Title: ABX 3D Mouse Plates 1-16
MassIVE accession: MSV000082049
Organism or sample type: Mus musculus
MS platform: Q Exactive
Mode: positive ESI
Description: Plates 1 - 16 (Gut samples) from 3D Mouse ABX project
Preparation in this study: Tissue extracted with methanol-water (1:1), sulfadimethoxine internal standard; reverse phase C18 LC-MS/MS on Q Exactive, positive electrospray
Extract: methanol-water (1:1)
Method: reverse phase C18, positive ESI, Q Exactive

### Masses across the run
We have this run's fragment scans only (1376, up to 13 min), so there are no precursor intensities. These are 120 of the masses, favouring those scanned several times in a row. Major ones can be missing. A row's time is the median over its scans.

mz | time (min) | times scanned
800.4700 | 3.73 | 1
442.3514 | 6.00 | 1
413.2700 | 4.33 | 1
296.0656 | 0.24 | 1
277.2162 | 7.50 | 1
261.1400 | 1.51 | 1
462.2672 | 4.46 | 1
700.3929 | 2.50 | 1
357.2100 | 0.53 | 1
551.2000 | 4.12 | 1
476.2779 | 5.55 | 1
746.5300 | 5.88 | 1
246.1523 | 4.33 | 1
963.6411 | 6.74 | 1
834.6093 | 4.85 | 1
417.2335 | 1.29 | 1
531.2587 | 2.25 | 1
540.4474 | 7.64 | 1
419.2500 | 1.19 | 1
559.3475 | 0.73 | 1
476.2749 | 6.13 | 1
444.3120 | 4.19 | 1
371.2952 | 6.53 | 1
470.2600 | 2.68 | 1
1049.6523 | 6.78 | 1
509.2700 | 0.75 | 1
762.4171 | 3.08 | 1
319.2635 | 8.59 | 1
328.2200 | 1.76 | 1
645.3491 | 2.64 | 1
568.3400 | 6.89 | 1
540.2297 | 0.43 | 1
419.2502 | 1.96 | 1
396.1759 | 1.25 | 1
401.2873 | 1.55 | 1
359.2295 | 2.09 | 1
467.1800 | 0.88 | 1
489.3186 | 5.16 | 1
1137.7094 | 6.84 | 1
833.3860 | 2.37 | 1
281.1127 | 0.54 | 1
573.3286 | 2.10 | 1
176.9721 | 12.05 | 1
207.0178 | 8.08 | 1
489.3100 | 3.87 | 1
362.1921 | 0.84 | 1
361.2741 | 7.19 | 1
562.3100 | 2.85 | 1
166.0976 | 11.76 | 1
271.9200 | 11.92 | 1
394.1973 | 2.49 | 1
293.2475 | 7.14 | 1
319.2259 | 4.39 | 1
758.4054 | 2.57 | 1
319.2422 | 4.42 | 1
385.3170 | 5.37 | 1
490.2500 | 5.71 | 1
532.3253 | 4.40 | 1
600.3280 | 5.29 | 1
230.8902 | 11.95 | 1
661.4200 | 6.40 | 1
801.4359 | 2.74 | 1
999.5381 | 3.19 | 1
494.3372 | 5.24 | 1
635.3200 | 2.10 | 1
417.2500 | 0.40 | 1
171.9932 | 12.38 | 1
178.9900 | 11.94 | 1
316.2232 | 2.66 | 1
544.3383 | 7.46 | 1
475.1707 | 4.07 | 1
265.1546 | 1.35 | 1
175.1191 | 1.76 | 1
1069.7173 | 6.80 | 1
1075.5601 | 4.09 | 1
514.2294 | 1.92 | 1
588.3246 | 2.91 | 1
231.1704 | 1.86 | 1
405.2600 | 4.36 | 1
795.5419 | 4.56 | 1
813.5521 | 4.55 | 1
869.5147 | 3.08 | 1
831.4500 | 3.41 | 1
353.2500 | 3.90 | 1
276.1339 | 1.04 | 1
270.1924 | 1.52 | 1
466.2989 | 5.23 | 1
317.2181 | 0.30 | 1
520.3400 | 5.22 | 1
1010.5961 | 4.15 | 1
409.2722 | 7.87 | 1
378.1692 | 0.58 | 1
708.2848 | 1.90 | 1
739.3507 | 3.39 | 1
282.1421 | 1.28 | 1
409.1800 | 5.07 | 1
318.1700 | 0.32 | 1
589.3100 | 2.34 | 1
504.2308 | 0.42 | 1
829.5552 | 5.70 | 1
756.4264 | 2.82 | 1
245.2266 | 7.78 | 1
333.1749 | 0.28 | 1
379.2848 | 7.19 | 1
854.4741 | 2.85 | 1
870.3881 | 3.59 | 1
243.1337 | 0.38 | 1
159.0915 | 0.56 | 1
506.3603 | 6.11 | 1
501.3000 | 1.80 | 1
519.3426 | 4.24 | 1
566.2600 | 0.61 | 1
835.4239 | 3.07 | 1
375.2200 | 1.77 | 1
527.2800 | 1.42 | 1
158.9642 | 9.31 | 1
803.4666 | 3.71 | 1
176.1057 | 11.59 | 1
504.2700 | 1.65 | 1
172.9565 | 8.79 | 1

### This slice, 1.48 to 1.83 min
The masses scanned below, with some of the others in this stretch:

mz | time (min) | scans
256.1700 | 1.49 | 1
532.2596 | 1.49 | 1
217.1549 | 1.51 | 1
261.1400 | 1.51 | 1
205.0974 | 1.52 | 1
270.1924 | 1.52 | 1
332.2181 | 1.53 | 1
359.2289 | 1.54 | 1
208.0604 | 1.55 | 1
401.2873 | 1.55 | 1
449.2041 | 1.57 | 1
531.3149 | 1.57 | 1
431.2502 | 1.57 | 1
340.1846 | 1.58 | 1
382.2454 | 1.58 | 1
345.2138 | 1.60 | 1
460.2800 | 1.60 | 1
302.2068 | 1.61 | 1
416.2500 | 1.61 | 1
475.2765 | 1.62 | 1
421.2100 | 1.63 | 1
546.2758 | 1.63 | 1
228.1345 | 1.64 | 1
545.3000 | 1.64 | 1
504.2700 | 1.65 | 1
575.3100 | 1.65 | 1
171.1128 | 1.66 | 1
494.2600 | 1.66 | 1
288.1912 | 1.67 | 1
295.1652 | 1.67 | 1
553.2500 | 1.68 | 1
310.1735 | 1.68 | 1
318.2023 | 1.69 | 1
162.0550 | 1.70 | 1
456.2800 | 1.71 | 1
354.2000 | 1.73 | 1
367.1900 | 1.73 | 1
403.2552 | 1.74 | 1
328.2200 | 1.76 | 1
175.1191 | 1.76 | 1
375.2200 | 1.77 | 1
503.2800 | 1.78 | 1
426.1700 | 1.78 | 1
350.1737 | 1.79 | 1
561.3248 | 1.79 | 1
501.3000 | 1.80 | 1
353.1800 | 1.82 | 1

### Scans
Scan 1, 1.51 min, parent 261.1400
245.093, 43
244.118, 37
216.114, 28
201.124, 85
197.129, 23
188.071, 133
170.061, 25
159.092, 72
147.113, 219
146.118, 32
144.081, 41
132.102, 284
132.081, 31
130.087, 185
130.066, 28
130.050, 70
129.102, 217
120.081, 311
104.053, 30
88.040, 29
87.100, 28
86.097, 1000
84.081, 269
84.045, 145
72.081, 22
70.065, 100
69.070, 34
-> Small ions: 147.113 C6H15N2O2+, 132.102 C6H14NO2+, 130.087 C6H12NO2+, 120.081 C8H10N+, 86.097 C5H12N+, 84.081 C5H10N+, 84.045 C4H6NO+, 70.065 C4H8N+. Often a marker: 120.081 (phenylalanine immonium), 86.097 (leucine or isoleucine immonium), 84.081 (lysine or pipecolate immonium); isomers are possible. No formula scored well. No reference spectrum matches.

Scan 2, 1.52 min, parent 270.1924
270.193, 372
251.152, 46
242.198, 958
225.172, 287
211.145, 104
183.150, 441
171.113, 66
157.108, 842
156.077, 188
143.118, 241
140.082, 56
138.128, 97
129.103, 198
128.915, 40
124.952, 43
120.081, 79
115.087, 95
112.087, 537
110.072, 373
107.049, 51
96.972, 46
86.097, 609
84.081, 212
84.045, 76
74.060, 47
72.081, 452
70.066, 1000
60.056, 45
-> Tentatively cyclo(L-Leu-Arg), CC(C)CC1NC(=O)C(CCCNC(=N)N)NC1=O or a related isomer (C12H23N5O2, [M+H]+). Class: Carboxylic acids and derivatives.
Annotated peaks: m/z 270.193 precursor; m/z 242.198 C11H24N5O+; m/z 225.172 C11H21N4O+; m/z 211.145 C11H19N2O2+; m/z 183.150 C10H19N2O+; m/z 171.113 C8H15N2O2+; m/z 157.108 C6H13N4O+; m/z 156.077 C6H10N3O2+; m/z 143.118 C7H15N2O+; m/z 140.082 C6H10N3O+; m/z 138.128 C9H16N+; m/z 120.081 C8H10N+; m/z 115.087 C5H11N2O+; m/z 112.087 C5H10N3+; m/z 110.072 C5H8N3+; m/z 107.049 C7H7O+; m/z 86.097 C5H12N+; m/z 84.081 C5H10N+; m/z 84.045 C4H6NO+; m/z 74.060 C3H8NO+; m/z 72.081 C4H10N+; m/z 70.066 C4H8N+

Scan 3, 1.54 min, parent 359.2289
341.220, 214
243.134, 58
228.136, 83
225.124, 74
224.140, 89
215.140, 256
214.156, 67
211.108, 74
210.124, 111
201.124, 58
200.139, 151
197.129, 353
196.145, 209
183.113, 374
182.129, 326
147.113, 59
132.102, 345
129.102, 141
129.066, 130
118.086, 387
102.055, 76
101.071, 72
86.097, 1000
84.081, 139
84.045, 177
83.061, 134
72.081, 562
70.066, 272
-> Tentatively Gln-Val-Leu, CC(C)CC(NC(=O)C(NC(=O)C(N)CCC(N)=O)C(C)C)C(=O)O or a related isomer (C16H30N4O5, [M+H]+).
Annotated peaks: m/z 341.220 C16H29N4O4+; m/z 243.134 C11H19N2O4+; m/z 225.124 C11H17N2O3+; m/z 224.140 C11H18N3O2+; m/z 215.140 C10H19N2O3+; m/z 214.156 C10H20N3O2+; m/z 211.108 C10H15N2O3+; m/z 210.124 C10H16N3O2+; m/z 201.124 C9H17N2O3+; m/z 200.139 C9H18N3O2+; m/z 197.129 C10H17N2O2+; m/z 196.145 C10H18N3O+; m/z 183.113 C9H15N2O2+; m/z 182.129 C9H16N3O+; m/z 147.113 C6H15N2O2+; m/z 132.102 C6H14NO2+; m/z 129.066 C5H9N2O2+; m/z 118.086 C5H12NO2+; m/z 102.055 C4H8NO2+; m/z 101.071 C4H9N2O+; m/z 86.097 C5H12N+; m/z 84.081 C5H10N+; m/z 84.045 C4H6NO+; m/z 83.061 C4H7N2+; m/z 72.081 C4H10N+; m/z 70.066 C4H8N+
Possible structures for C16H30N4O5 [M+H]+ (probability): Gln-Val-Leu, CC(C)CC(NC(=O)C(NC(=O)C(N)CCC(N)=O)C(C)C)C(=O)O 0.33; Gln-Val-Ile, CCC(C)C(NC(=O)C(NC(=O)C(N)CCC(N)=O)C(C)C)C(=O)O 0.12; none of these 0.55

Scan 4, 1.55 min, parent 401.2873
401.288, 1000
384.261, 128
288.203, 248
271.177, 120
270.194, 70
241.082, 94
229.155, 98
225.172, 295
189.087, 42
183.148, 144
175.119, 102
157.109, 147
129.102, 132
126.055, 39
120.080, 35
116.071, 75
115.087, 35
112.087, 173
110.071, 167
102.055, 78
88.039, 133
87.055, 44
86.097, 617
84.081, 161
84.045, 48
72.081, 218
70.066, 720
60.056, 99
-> Likely formula C18H36N6O4 ([M+H]+, ion C18H37N6O4+). Class: Polypeptides.
Annotated peaks: m/z 401.288 precursor; m/z 384.261 C18H34N5O4+; m/z 288.203 C12H26N5O3+; m/z 271.177 C12H23N4O3+; m/z 229.155 C11H21N2O3+; m/z 225.172 C11H21N4O+; m/z 189.087 C7H13N2O4+; m/z 175.119 C6H15N4O2+; m/z 157.109 C6H13N4O+; m/z 126.055 C6H8NO2+; m/z 120.080 C8H10N+; m/z 116.071 C5H10NO2+; m/z 115.087 C5H11N2O+; m/z 112.087 C5H10N3+; m/z 110.071 C5H8N3+; m/z 102.055 C4H8NO2+; m/z 88.039 C3H6NO2+; m/z 87.055 C3H7N2O+; m/z 86.097 C5H12N+; m/z 84.081 C5H10N+; m/z 84.045 C4H6NO+; m/z 72.081 C4H10N+; m/z 70.066 C4H8N+
Possible structures for C18H36N6O4 [M+H]+ (probability): Arg-Ile-Ile, CCC(C)C(NC(=O)C(NC(=O)C(N)CCCN=C(N)N)C(C)CC)C(=O)O 0.08; Arg-Ile-Leu, CCC(C)C(NC(=O)C(N)CCCN=C(N)N)C(=O)NC(CC(C)C)C(=O)O 0.04; Arg-Leu-Ile, CCC(C)C(NC(=O)C(CC(C)C)NC(=O)C(N)CCCN=C(N)N)C(=O)O 0.04; none of these 0.84

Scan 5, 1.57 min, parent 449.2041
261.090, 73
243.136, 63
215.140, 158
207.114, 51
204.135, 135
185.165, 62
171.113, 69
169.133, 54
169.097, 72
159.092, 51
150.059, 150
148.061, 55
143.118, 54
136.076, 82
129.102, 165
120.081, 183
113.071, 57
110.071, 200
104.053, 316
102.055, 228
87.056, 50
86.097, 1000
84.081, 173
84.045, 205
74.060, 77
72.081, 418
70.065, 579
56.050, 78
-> Small ions: 159.092 C10H11N2+, 143.118 C7H15N2O+, 136.076 C8H10NO+, 120.081 C8H10N+, 113.071 C5H9N2O+, 110.071 C5H8N3+, 102.055 C4H8NO2+, 86.097 C5H12N+, 84.081 C5H10N+, 84.045 C4H6NO+, 74.060 C3H8NO+, 72.081 C4H10N+, 70.065 C4H8N+, 56.050 C3H6N+. Often a marker: 120.081 (phenylalanine immonium), 110.071 (histidine immonium), 86.097 (leucine or isoleucine immonium); isomers are possible. No formula scored well. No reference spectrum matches.

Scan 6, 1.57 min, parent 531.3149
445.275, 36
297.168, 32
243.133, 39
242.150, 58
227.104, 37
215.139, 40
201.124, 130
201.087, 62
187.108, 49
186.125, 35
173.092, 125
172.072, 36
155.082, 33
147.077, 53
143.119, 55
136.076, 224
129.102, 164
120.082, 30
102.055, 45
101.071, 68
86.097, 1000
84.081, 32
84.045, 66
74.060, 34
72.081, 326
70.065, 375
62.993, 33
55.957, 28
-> Likely formula C23H42N6O8 ([M+H]+, ion C23H43N6O8+). Class: Carboxylic acids and derivatives. This ion alone may not settle the call.
Annotated peaks: m/z 242.150 C11H20N3O3+; m/z 201.124 C9H17N2O3+; m/z 201.087 C8H13N2O4+; m/z 187.108 C8H15N2O3+; m/z 173.092 C7H13N2O3+; m/z 147.077 C5H11N2O3+; m/z 143.119 C7H15N2O+; m/z 136.076 C8H10NO+; m/z 102.055 C4H8NO2+; m/z 101.071 C4H9N2O+; m/z 86.097 C5H12N+; m/z 84.045 C4H6NO+; m/z 72.081 C4H10N+; m/z 70.065 C4H8N+

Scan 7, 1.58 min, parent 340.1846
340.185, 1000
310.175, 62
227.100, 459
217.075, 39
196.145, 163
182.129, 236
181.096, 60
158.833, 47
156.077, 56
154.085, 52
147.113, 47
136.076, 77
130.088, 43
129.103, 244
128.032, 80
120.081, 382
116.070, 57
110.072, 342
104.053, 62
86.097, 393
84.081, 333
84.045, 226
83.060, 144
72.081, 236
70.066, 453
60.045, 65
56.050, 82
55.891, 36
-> Likely formula C14H27N3O5 ([M+Na]+, ion C14H27N3NaO5+).
Annotated peaks: m/z 340.185 precursor; m/z 310.175 C13H25N3NaO4+; m/z 227.100 C8H16N2NaO4+; m/z 196.145 C10H18N3O+; m/z 182.129 C9H16N3O+; m/z 181.096 C7H14N2NaO2+; m/z 156.077 C6H10N3O2+; m/z 154.085 C6H13NNaO2+; m/z 147.113 C6H15N2O2+; m/z 136.076 C8H10NO+; m/z 128.032 C3H7NNaO3+; m/z 120.081 C8H10N+; m/z 116.070 C5H10NO2+; m/z 110.072 C5H8N3+; m/z 86.097 C5H12N+; m/z 84.081 C5H10N+; m/z 84.045 C4H6NO+; m/z 83.060 C4H7N2+; m/z 72.081 C4H10N+; m/z 70.066 C4H8N+; m/z 60.045 C2H6NO+; m/z 56.050 C3H6N+

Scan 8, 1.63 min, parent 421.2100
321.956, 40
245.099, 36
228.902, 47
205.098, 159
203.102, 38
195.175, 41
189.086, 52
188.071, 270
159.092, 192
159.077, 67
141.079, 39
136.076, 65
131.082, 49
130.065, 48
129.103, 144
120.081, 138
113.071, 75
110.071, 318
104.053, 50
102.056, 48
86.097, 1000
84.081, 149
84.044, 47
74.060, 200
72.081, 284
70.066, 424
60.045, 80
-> Best ion formula, uncertain: C17H33N4O6S+.
Annotated peaks: m/z 205.098 C11H13N2O2+; m/z 195.175 C13H23O+; m/z 188.071 C11H10NO2+; m/z 159.092 C10H11N2+; m/z 159.077 C6H11N2O3+; m/z 136.076 C8H10NO+; m/z 131.082 C5H11N2O2+; m/z 130.065 C9H8N+; m/z 120.081 C8H10N+; m/z 113.071 C5H9N2O+; m/z 110.071 C5H8N3+; m/z 104.053 C4H10NS+; m/z 102.056 C4H8NO2+; m/z 86.097 C5H12N+; m/z 84.081 C5H10N+; m/z 84.044 C4H6NO+; m/z 74.060 C3H8NO+; m/z 72.081 C4H10N+; m/z 70.066 C4H8N+; m/z 60.045 C2H6NO+

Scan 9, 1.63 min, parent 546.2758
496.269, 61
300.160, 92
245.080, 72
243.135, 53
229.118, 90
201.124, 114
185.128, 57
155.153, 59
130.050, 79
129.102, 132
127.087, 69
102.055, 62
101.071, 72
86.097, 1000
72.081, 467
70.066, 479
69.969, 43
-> Small ions: 130.050 C5H8NO3+, 127.087 C6H11N2O+, 102.055 C4H8NO2+, 101.071 C4H9N2O+, 86.097 C5H12N+, 72.081 C4H10N+, 70.066 C4H8N+. Often a marker: 86.097 (leucine or isoleucine immonium), 70.066 (proline immonium); isomers are possible. No formula scored well. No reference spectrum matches.

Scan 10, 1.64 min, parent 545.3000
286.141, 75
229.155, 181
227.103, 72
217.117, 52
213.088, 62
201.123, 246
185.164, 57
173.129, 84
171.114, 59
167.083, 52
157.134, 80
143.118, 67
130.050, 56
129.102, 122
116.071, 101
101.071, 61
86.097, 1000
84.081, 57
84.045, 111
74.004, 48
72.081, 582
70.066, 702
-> Small ions: 173.129 C8H17N2O2+, 157.134 C8H17N2O+, 143.118 C7H15N2O+, 130.050 C5H8NO3+, 116.071 C5H10NO2+, 101.071 C4H9N2O+, 86.097 C5H12N+, 84.081 C5H10N+, 84.045 C4H6NO+, 72.081 C4H10N+, 70.066 C4H8N+. Often a marker: 86.097 (leucine or isoleucine immonium), 70.066 (proline immonium); isomers are possible. No formula scored well. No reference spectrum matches.

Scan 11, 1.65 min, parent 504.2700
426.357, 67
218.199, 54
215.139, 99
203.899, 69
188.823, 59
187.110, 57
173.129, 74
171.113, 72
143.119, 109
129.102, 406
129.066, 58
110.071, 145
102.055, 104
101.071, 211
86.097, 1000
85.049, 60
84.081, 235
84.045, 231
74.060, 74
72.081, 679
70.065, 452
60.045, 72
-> Small ions: 173.129 C8H17N2O2+, 143.119 C7H15N2O+, 129.066 C5H9N2O2+, 110.071 C5H8N3+, 102.055 C4H8NO2+, 101.071 C4H9N2O+, 86.097 C5H12N+, 84.081 C5H10N+, 84.045 C4H6NO+, 74.060 C3H8NO+, 72.081 C4H10N+, 70.065 C4H8N+, 60.045 C2H6NO+. Often a marker: 86.097 (leucine or isoleucine immonium), 84.081 (lysine or pipecolate immonium), 84.045 (glutamate or glutamine fragment); isomers are possible. Tentative formulas, best first: C26H38N3O7+ 0.33. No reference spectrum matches.

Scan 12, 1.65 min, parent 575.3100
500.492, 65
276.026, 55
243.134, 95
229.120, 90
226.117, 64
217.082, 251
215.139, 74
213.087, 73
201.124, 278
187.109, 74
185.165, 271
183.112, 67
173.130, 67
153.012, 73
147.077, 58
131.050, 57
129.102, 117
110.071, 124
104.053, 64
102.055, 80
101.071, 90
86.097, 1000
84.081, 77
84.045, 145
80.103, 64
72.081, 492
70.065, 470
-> Small ions: 110.071 C5H8N3+, 102.055 C4H8NO2+, 101.071 C4H9N2O+, 86.097 C5H12N+, 84.081 C5H10N+, 84.045 C4H6NO+, 72.081 C4H10N+, 70.065 C4H8N+. Often a marker: 86.097 (leucine or isoleucine immonium), 70.065 (proline immonium); isomers are possible. No formula scored well. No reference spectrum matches.

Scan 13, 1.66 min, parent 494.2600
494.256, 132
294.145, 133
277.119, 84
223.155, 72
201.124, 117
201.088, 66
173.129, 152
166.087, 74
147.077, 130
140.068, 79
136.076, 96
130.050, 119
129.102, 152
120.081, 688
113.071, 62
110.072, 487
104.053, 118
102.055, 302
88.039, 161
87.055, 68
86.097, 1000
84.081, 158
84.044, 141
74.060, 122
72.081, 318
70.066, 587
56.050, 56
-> Small ions: 173.129 C8H17N2O2+, 166.087 C9H12NO2+, 147.077 C5H11N2O3+, 136.076 C8H10NO+, 130.050 C5H8NO3+, 120.081 C8H10N+, 113.071 C5H9N2O+, 110.072 C5H8N3+, 102.055 C4H8NO2+, 88.039 C3H6NO2+, 87.055 C3H7N2O+, 86.097 C5H12N+, 84.081 C5H10N+, 84.044 C4H6NO+, 74.060 C3H8NO+, 72.081 C4H10N+, 70.066 C4H8N+, 56.050 C3H6N+. Often a marker: 120.081 (phenylalanine immonium), 110.072 (histidine immonium), 86.097 (leucine or isoleucine immonium); isomers are possible. No formula scored well. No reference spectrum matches.

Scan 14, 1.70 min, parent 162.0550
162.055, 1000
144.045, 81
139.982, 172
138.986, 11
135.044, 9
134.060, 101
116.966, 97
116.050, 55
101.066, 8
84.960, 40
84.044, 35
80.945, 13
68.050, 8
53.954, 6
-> Likely formula C9H7NO2 ([M+H]+, ion C9H8NO2+).

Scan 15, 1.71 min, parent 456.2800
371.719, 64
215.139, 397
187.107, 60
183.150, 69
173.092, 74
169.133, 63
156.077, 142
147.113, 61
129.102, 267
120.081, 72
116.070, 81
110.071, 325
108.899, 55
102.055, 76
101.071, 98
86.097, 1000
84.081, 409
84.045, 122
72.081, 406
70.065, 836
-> Best ion formula, uncertain: C21H38N5O6+.
Annotated peaks: m/z 215.139 C10H19N2O3+; m/z 187.107 C8H15N2O3+; m/z 183.150 C10H19N2O+; m/z 173.092 C7H13N2O3+; m/z 169.133 C9H17N2O+; m/z 156.077 C6H10N3O2+; m/z 147.113 C6H15N2O2+; m/z 120.081 C8H10N+; m/z 116.070 C5H10NO2+; m/z 110.071 C5H8N3+; m/z 102.055 C4H8NO2+; m/z 101.071 C4H9N2O+; m/z 86.097 C5H12N+; m/z 84.081 C5H10N+; m/z 84.045 C4H6NO+; m/z 72.081 C4H10N+; m/z 70.065 C4H8N+

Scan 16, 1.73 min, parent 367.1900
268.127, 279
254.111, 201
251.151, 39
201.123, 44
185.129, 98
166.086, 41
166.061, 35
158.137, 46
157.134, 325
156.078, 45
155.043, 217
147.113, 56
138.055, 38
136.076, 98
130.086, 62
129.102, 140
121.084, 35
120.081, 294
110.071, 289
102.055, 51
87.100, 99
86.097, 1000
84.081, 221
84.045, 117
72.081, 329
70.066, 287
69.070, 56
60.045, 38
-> Small ions: 157.134 C8H17N2O+, 147.113 C6H15N2O2+, 136.076 C8H10NO+, 130.086 C6H12NO2+, 120.081 C8H10N+, 110.071 C5H8N3+, 102.055 C4H8NO2+, 86.097 C5H12N+, 84.081 C5H10N+, 84.045 C4H6NO+, 72.081 C4H10N+, 70.066 C4H8N+, 69.070 C5H9+. Often a marker: 120.081 (phenylalanine immonium), 110.071 (histidine immonium), 86.097 (leucine or isoleucine immonium); isomers are possible. No formula scored well. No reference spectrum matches.

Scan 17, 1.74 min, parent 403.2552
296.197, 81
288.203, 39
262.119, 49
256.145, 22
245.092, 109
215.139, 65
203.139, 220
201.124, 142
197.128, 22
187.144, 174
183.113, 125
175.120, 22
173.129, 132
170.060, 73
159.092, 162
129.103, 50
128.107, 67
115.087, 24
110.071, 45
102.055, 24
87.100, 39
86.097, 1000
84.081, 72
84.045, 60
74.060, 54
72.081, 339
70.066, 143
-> Likely formula C18H34N4O6 ([M+H]+, ion C18H35N4O6+).
Annotated peaks: m/z 296.197 C15H26N3O3+; m/z 215.139 C10H19N2O3+; m/z 203.139 C9H19N2O3+; m/z 201.124 C9H17N2O3+; m/z 187.144 C9H19N2O2+; m/z 183.113 C9H15N2O2+; m/z 173.129 C8H17N2O2+; m/z 170.060 C11H8NO+; m/z 159.092 C10H11N2+; m/z 128.107 C7H14NO+; m/z 110.071 C5H8N3+; m/z 86.097 C5H12N+; m/z 84.081 C5H10N+; m/z 84.045 C4H6NO+; m/z 74.060 C3H8NO+; m/z 72.081 C4H10N+; m/z 70.066 C4H8N+

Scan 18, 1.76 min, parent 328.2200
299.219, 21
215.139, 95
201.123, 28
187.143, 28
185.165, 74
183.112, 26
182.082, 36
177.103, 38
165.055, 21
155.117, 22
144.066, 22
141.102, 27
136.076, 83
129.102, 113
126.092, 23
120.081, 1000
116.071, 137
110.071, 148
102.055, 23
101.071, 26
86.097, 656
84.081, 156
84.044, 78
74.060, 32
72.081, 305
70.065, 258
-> Small ions: 120.081 C8H10N+, 116.071 C5H10NO2+, 110.071 C5H8N3+, 86.097 C5H12N+, 84.081 C5H10N+, 84.044 C4H6NO+, 72.081 C4H10N+, 70.065 C4H8N+. Often a marker: 120.081 (phenylalanine immonium), 86.097 (leucine or isoleucine immonium), 84.081 (lysine or pipecolate immonium); isomers are possible. No formula scored well. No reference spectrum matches.

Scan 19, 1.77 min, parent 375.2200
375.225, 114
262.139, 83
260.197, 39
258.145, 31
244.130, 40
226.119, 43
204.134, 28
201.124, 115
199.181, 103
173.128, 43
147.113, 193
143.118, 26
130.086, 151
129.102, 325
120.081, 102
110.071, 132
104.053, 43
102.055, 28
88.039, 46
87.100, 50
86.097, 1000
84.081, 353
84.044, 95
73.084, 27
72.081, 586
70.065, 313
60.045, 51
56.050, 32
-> Small ions: 147.113 C6H15N2O2+, 130.086 C6H12NO2+, 120.081 C8H10N+, 110.071 C5H8N3+, 86.097 C5H12N+, 84.081 C5H10N+, 84.044 C4H6NO+, 72.081 C4H10N+, 70.065 C4H8N+, 60.045 C2H6NO+. Often a marker: 86.097 (leucine or isoleucine immonium), 84.081 (lysine or pipecolate immonium), 70.065 (proline immonium); isomers are possible. No formula scored well. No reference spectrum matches.

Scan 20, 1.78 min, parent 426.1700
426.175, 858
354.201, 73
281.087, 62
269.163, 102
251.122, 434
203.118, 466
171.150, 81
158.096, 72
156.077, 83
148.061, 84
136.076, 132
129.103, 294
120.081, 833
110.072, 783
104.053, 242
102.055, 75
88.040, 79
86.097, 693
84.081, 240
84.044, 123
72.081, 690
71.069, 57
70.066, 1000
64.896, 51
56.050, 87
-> Small ions: 171.150 C9H19N2O+, 158.096 C11H12N+, 156.077 C6H10N3O2+, 136.076 C8H10NO+, 120.081 C8H10N+, 110.072 C5H8N3+, 102.055 C4H8NO2+, 88.040 C3H6NO2+, 86.097 C5H12N+, 84.081 C5H10N+, 84.044 C4H6NO+, 72.081 C4H10N+, 70.066 C4H8N+, 56.050 C3H6N+. Often a marker: 120.081 (phenylalanine immonium), 110.072 (histidine immonium), 86.097 (leucine or isoleucine immonium); isomers are possible. Tentative formulas, best first: C19H28N3O6S+ 0.33. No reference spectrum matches.

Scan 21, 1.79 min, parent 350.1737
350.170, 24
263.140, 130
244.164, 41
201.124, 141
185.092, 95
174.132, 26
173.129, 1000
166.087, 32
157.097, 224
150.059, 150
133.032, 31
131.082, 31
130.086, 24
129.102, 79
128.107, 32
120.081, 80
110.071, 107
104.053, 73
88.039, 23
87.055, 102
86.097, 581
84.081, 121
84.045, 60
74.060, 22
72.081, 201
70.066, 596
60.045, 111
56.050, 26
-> Likely formula C14H27N3O5S ([M+H]+, ion C14H28N3O5S+). Class: Carboxylic acids and derivatives.
Annotated peaks: m/z 263.140 C14H19N2O3+; m/z 201.124 C9H17N2O3+; m/z 185.092 C8H13N2O3+; m/z 173.129 C8H17N2O2+; m/z 157.097 C7H13N2O2+; m/z 150.059 C5H12NO2S+; m/z 120.081 C8H10N+; m/z 110.071 C5H8N3+; m/z 104.053 C4H10NS+; m/z 87.055 C3H7N2O+; m/z 86.097 C5H12N+; m/z 84.081 C5H10N+; m/z 84.045 C4H6NO+; m/z 72.081 C4H10N+; m/z 70.066 C4H8N+; m/z 60.045 C2H6NO+

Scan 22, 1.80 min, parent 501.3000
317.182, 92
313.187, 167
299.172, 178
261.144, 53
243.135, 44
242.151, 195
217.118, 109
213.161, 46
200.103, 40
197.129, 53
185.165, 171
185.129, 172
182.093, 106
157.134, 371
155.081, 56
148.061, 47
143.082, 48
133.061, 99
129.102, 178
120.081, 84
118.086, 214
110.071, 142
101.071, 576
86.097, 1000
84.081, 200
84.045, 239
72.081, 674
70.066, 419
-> Small ions: 157.134 C8H17N2O+, 120.081 C8H10N+, 118.086 C5H12NO2+, 110.071 C5H8N3+, 101.071 C4H9N2O+, 86.097 C5H12N+, 84.081 C5H10N+, 84.045 C4H6NO+, 72.081 C4H10N+, 70.066 C4H8N+. Often a marker: 86.097 (leucine or isoleucine immonium), 84.081 (lysine or pipecolate immonium), 84.045 (glutamate or glutamine fragment); isomers are possible. No formula scored well. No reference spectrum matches.

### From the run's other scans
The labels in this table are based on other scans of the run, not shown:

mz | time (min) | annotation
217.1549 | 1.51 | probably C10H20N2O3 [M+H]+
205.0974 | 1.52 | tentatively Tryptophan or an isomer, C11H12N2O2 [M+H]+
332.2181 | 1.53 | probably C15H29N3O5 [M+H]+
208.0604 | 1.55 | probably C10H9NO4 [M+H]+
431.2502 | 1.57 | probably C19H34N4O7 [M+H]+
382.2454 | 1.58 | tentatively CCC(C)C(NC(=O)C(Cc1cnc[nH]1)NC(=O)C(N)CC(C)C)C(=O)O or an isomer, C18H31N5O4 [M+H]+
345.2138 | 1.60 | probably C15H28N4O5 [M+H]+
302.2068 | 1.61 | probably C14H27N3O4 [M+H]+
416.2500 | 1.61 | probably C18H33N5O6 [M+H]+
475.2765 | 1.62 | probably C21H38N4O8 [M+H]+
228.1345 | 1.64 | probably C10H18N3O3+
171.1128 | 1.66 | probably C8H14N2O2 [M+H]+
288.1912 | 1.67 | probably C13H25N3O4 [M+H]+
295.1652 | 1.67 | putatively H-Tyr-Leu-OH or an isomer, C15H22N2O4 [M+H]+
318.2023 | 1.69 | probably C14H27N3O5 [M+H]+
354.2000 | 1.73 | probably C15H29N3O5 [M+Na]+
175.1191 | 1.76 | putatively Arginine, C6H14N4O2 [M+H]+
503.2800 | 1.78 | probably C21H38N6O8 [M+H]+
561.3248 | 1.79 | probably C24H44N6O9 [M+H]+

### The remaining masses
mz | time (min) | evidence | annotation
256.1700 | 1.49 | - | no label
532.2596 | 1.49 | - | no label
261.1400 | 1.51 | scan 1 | no label
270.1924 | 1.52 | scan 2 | tentatively cyclo(L-Leu-Arg) or an isomer, C12H23N5O2 [M+H]+
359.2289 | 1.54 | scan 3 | tentatively Gln-Val-Leu or an isomer, C16H30N4O5 [M+H]+
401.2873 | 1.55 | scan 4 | probably C18H36N6O4 [M+H]+
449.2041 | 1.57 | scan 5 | no label
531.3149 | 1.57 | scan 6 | probably C23H42N6O8 [M+H]+
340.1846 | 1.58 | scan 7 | probably C14H27N3O5 [M+Na]+
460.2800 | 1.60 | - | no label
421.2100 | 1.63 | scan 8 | tentatively C17H33N4O6S+
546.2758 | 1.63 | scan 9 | no label
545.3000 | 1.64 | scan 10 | no label
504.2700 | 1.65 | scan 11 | no label
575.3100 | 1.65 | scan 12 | no label
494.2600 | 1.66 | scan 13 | no label
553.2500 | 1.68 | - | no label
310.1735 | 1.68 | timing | probably [M+Na]+ of the molecule that gives 288.1912 (C13H25N3O4)
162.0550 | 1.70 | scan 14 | probably C9H7NO2 [M+H]+
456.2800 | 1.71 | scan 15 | tentatively C21H38N5O6+
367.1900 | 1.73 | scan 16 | no label
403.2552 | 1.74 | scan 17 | probably C18H34N4O6 [M+H]+
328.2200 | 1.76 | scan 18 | no label
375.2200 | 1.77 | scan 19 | no label
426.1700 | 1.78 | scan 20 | no label
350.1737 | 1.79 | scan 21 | probably C14H27N3O5S [M+H]+
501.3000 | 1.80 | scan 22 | no label
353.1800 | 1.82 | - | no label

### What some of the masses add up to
- At 1.67 min, 2 masses probably come from one molecule, C13H25N3O4: 288.1912 [M+H]+ and 310.1735 [M+Na]+.